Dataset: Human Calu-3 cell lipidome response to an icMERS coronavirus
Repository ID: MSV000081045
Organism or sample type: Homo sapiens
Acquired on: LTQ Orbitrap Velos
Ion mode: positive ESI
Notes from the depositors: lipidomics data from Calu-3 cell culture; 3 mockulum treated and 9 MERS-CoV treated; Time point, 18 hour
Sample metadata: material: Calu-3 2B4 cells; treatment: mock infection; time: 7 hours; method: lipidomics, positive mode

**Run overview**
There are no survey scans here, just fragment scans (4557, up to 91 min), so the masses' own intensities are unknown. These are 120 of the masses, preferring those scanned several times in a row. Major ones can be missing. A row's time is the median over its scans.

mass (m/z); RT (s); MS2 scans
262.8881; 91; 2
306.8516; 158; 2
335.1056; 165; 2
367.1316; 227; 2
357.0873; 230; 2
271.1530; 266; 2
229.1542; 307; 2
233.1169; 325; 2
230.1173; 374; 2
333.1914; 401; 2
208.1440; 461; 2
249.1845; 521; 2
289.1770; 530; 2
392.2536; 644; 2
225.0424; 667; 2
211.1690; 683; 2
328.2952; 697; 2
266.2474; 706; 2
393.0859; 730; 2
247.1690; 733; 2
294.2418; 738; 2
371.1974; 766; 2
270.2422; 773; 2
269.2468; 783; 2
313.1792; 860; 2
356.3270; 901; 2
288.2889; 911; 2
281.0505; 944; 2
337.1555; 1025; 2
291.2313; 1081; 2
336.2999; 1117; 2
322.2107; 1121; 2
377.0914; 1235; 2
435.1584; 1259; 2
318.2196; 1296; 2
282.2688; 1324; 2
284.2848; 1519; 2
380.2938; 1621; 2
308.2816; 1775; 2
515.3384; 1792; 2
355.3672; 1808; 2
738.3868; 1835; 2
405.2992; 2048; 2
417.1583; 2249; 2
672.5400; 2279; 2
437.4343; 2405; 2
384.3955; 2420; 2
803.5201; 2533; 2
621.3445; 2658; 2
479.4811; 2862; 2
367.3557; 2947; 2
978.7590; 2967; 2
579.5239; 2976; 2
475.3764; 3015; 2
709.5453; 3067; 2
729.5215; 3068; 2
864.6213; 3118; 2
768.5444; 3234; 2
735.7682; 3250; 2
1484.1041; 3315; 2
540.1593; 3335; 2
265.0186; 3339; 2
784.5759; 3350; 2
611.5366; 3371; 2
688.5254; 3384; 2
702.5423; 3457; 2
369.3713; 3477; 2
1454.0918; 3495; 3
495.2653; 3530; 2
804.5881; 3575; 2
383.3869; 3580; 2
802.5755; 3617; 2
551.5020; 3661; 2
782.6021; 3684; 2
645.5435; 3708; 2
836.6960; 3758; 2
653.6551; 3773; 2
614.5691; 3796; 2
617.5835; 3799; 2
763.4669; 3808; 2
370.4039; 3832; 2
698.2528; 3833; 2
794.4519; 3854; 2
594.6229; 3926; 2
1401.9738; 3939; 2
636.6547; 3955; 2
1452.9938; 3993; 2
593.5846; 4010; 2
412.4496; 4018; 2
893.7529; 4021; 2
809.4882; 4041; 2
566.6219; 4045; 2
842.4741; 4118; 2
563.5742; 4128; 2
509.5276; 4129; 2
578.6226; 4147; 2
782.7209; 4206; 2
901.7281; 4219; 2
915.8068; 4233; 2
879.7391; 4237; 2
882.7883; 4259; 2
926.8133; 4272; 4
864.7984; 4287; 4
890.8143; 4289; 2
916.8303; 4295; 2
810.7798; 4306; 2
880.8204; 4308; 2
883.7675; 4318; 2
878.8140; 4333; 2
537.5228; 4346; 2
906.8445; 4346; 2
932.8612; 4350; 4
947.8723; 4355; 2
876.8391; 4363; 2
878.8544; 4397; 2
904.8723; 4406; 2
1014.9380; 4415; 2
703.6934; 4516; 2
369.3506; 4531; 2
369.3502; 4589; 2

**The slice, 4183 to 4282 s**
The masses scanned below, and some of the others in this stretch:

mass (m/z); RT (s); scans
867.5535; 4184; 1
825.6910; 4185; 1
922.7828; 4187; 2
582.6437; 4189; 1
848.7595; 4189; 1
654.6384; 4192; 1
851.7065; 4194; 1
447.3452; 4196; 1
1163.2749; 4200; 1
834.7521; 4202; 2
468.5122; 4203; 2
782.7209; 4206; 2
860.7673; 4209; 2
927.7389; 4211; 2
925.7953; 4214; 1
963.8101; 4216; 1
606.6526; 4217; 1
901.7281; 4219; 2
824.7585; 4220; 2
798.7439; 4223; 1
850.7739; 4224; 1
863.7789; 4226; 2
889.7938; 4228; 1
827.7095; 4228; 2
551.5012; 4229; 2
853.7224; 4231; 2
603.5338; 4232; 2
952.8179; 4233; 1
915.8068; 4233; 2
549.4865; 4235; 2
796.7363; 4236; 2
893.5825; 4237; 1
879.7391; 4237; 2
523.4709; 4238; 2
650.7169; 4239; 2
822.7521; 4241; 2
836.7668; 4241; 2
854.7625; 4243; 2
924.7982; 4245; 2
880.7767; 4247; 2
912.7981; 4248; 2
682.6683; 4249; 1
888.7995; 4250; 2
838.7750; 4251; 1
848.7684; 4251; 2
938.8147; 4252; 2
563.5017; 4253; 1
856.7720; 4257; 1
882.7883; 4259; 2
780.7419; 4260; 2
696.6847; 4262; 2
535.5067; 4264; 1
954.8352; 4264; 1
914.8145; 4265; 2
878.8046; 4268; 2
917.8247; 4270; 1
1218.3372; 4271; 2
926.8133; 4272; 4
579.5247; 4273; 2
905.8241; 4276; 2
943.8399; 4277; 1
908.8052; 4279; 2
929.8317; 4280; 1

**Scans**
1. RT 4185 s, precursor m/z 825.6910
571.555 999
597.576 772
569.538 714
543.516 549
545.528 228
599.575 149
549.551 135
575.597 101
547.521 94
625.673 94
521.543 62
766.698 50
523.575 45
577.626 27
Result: Ion formula C51H94NaO6+; adduct and structure open. This scan alone may not settle the call.

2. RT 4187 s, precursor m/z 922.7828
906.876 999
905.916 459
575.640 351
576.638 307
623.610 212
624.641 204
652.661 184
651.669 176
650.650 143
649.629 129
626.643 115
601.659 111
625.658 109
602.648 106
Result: Tentative composition C59H104NO6+.

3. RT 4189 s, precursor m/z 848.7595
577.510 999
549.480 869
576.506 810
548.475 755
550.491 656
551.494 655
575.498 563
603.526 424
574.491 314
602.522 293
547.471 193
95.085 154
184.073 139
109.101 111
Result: Ion formula C53H100NO6+; adduct and structure open. What was isolated is the M+2 isotope of that ion.

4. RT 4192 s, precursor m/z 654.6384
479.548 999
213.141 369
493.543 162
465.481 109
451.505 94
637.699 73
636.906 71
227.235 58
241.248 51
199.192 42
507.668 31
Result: Tentative composition C41H84NO4+. This scan alone may not settle the call. Much of the strong signal is not assigned to this ion.

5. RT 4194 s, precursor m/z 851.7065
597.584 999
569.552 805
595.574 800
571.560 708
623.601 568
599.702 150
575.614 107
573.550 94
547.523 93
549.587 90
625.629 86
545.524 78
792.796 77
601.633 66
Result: Tentative composition C53H96NaO6+. This scan alone may not settle the call.

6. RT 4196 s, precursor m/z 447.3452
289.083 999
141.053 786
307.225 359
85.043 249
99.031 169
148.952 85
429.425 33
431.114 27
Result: Tentative composition C28H47O4+. Much of the strong signal is not assigned to this ion.

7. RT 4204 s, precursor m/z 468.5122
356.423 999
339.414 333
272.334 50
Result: Ion formula C31H66NO+; adduct and structure open. This scan alone may not settle the call.

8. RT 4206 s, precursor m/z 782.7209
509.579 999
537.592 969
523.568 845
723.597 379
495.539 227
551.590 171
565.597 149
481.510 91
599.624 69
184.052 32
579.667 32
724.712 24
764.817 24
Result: Tentative composition C48H96NO6+.

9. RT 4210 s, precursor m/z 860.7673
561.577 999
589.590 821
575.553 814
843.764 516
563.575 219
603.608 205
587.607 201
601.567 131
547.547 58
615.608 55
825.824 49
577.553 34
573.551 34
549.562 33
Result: Tentative composition C54H102NO6+.

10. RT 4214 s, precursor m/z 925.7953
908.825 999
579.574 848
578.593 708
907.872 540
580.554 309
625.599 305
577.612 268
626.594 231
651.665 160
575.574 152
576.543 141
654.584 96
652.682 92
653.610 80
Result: Tentative composition C58H105N2O6+. Another ion of the same compound would help confirm this.

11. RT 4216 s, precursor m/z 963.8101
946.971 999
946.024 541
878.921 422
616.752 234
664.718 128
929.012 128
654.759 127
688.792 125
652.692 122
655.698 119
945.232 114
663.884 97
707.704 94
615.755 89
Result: Tentative composition C61H107N2O6+. Another ion of the same compound would help confirm this.

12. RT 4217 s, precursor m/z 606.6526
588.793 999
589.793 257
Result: Likely inorganic or metal-containing ion. This scan alone may not settle the call. Estimated probability 0.78.

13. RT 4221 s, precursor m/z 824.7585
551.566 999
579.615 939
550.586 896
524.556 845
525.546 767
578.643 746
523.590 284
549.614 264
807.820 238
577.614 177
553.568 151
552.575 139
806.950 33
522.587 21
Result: Tentative composition C51H100NO6+. What was isolated is the M+2 isotope of that ion.

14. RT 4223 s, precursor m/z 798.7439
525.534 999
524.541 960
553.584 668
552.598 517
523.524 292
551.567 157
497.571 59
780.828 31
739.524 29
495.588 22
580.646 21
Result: Tentative composition C49H98NO6+. What was isolated is the M+2 isotope of that ion.

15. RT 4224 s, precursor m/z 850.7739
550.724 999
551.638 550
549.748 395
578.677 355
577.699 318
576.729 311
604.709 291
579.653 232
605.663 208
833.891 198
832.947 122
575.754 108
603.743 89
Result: Tentative composition C53H102NO6+. What was isolated is the M+2 isotope of that ion.

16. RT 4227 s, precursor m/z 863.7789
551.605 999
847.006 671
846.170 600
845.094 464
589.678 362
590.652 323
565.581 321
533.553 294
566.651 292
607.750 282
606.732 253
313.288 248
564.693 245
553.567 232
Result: Tentative composition C53H103N2O6+. Another ion of the same compound would help confirm this.

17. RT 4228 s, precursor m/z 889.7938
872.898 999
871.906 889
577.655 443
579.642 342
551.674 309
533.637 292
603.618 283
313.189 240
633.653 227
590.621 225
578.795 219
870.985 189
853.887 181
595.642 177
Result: Tentative composition C55H105N2O6+. Another ion of the same compound would help confirm this.

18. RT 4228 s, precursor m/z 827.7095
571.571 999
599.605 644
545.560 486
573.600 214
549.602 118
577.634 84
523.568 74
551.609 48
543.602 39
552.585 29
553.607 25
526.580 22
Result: Ion formula C51H96NaO6+; adduct and structure open. This scan alone may not settle the call.

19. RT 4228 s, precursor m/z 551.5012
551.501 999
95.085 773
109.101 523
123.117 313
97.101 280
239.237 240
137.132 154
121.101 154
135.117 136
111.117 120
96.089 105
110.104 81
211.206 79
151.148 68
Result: Ion formula C35H67O4+; adduct and structure open. Estimated probability 0.91. Class: Glycerolipids. This scan alone may not settle the call.
Annotated peaks: 95.085: C7H11+ | 97.101: C7H13+ | 109.101: C8H13+ | 111.117: C8H15+ | 121.101: C9H13+ | 123.117: C9H15+ | 135.117: C10H15+ | 137.132: C10H17+ | 151.148: C11H19+ | 211.206: C14H27O+ | 239.237: C16H31O+ | 551.501: C35H67O4+ (precursor)

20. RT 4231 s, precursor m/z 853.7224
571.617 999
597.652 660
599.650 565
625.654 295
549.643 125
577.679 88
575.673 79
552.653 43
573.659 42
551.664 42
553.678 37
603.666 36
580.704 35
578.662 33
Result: Tentative composition C53H98NaO6+.
Annotated peaks: 571.617: C41H79+ | 599.650: C43H83+

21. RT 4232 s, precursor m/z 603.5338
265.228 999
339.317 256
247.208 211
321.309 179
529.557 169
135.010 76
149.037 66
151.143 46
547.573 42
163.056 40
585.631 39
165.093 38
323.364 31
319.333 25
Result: Tentative composition C39H71O4+. Much of the strong signal is not assigned to this ion.

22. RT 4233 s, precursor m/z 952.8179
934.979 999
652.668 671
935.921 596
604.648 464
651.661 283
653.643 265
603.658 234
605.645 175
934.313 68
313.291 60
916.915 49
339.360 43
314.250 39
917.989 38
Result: Tentative composition C61H108NO6+. What was isolated is the M+2 isotope of that ion.

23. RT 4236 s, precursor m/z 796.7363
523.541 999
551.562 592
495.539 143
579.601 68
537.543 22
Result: Ion formula C49H98NO6+; adduct and structure open. This scan alone may not settle the call.

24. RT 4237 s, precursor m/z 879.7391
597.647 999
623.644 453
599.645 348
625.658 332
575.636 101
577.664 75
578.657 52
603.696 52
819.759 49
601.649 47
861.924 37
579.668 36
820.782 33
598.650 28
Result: Tentative composition C57H99O6+. This scan alone may not settle the call.

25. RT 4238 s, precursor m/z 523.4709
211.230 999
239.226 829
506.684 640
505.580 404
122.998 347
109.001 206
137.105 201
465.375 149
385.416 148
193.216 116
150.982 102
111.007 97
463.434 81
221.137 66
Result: Ion formula C33H63O4+; adduct and structure open. This scan alone may not settle the call.

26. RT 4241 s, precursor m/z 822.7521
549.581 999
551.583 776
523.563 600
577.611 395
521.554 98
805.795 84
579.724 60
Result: Tentative composition C51H100NO6+. This scan alone may not settle the call.

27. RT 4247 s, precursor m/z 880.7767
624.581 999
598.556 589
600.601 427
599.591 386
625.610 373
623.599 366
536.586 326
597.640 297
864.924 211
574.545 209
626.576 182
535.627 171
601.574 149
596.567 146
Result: Tentative composition C57H102NO5+. Another ion of the same compound would help confirm this.

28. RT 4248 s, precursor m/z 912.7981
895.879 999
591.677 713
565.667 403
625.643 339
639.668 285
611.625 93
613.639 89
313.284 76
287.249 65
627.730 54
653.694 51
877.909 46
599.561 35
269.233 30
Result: Tentative composition C58H106NO6+.

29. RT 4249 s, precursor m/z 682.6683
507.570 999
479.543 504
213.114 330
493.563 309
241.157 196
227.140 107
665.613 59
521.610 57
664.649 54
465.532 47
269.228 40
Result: Tentative composition C43H88NO4+.

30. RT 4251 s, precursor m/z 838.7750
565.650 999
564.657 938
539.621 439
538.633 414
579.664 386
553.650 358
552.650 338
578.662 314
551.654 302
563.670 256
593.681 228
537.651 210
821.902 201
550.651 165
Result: Tentative composition C52H102NO6+. What was isolated is the M+2 isotope of that ion.

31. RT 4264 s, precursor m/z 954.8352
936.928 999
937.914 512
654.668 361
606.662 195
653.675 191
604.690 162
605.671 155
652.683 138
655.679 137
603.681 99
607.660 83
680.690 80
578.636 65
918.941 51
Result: Tentative composition C61H110NO6+. What was isolated is the M+2 isotope of that ion.

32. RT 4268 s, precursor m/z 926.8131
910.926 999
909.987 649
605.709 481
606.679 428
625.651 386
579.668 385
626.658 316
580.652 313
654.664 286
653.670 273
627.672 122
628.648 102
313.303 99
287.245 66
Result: Tentative composition C59H108NO6+.

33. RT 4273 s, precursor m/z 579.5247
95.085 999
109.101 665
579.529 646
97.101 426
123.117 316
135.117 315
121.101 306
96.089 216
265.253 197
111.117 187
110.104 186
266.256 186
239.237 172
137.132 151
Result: Low-mass fragments fit 137.132 C10H17+, 135.117 C10H15+, 123.117 C9H15+, 121.101 C9H13+, 111.117 C8H15+, 109.101 C8H13+, 97.101 C7H13+, 95.085 C7H11+. Ranked ion formulas (unconfirmed): C39H67N2O+, score 0.08.

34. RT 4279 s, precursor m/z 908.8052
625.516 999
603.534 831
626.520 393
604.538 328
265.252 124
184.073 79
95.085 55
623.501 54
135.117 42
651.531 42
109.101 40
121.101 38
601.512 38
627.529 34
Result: Tentative composition C59H106NO5+. Another ion of the same compound would help confirm this. Estimated probability 0.90.
Annotated peaks: 95.085: C7H11+ | 109.101: C8H13+ | 135.117: C10H15+ | 265.252: C18H33O+ | 603.534: C39H71O4+ | 623.501: C41H67O4+ | 625.516: C41H69O4+ | 651.531: C43H71O4+

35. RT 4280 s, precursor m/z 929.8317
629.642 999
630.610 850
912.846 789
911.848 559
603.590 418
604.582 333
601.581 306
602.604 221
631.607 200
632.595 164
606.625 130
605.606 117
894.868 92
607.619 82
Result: Tentative composition C59H110NO6+. What was isolated is the M+1 isotope of that ion.

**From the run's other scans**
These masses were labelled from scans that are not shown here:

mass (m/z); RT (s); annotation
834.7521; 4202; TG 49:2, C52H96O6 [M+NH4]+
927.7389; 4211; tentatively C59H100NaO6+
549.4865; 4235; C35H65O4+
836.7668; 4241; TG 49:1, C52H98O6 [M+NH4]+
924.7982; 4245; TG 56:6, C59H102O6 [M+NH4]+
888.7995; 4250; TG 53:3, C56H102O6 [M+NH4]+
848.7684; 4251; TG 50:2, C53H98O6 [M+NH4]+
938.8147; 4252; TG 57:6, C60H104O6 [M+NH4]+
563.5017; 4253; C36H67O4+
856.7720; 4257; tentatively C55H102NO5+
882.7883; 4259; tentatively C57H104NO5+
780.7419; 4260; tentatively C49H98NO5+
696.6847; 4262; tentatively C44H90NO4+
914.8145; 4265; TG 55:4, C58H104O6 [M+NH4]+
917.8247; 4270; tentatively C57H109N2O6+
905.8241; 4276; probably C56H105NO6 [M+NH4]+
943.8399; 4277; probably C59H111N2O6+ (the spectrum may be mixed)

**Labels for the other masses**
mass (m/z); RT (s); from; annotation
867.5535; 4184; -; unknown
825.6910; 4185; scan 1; probably C51H94NaO6+
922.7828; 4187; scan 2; tentatively C59H104NO6+
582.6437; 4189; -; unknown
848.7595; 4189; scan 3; perhaps an isotope peak of C53H100NO6+
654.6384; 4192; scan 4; tentatively C41H84NO4+ (the spectrum may be mixed)
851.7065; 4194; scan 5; tentatively C53H96NaO6+
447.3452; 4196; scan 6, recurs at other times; tentatively C28H47O4+ (the spectrum may be mixed) (perhaps background, or a peak's tail)
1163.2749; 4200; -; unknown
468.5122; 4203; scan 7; probably C31H66NO+
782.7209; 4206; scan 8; tentatively C48H96NO6+
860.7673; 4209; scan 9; tentatively C54H102NO6+
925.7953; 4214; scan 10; tentatively C58H105N2O6+
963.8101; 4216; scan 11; tentatively C61H107N2O6+
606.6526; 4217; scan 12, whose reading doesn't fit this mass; unknown
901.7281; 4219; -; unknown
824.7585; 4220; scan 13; perhaps an isotope peak of C51H100NO6+
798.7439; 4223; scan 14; perhaps an isotope peak of C49H98NO6+
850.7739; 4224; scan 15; perhaps an isotope peak of C53H102NO6+
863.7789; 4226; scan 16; tentatively C53H103N2O6+
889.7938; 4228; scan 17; tentatively C55H105N2O6+
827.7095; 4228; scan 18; probably C51H96NaO6+
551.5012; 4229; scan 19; probably C35H67O4+
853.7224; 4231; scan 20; tentatively C53H98NaO6+
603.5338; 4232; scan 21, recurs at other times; tentatively C39H71O4+ (the spectrum may be mixed) (perhaps background, or a peak's tail)
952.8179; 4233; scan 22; perhaps an isotope peak of C61H108NO6+
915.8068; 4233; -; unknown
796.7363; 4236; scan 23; probably C49H98NO6+
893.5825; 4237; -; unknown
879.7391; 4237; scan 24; tentatively C57H99O6+
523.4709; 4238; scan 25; probably C33H63O4+
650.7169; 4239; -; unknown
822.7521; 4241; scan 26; tentatively C51H100NO6+
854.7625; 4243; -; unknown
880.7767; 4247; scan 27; tentatively C57H102NO5+
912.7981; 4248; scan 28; tentatively C58H106NO6+
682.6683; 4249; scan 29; tentatively C43H88NO4+
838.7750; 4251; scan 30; perhaps an isotope peak of C52H102NO6+
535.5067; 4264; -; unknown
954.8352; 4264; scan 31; perhaps an isotope peak of C61H110NO6+
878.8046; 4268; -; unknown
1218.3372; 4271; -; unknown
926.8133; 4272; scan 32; tentatively C59H108NO6+
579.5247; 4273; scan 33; unknown
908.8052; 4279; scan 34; tentatively C59H106NO5+
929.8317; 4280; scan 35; perhaps an isotope peak of C59H110NO6+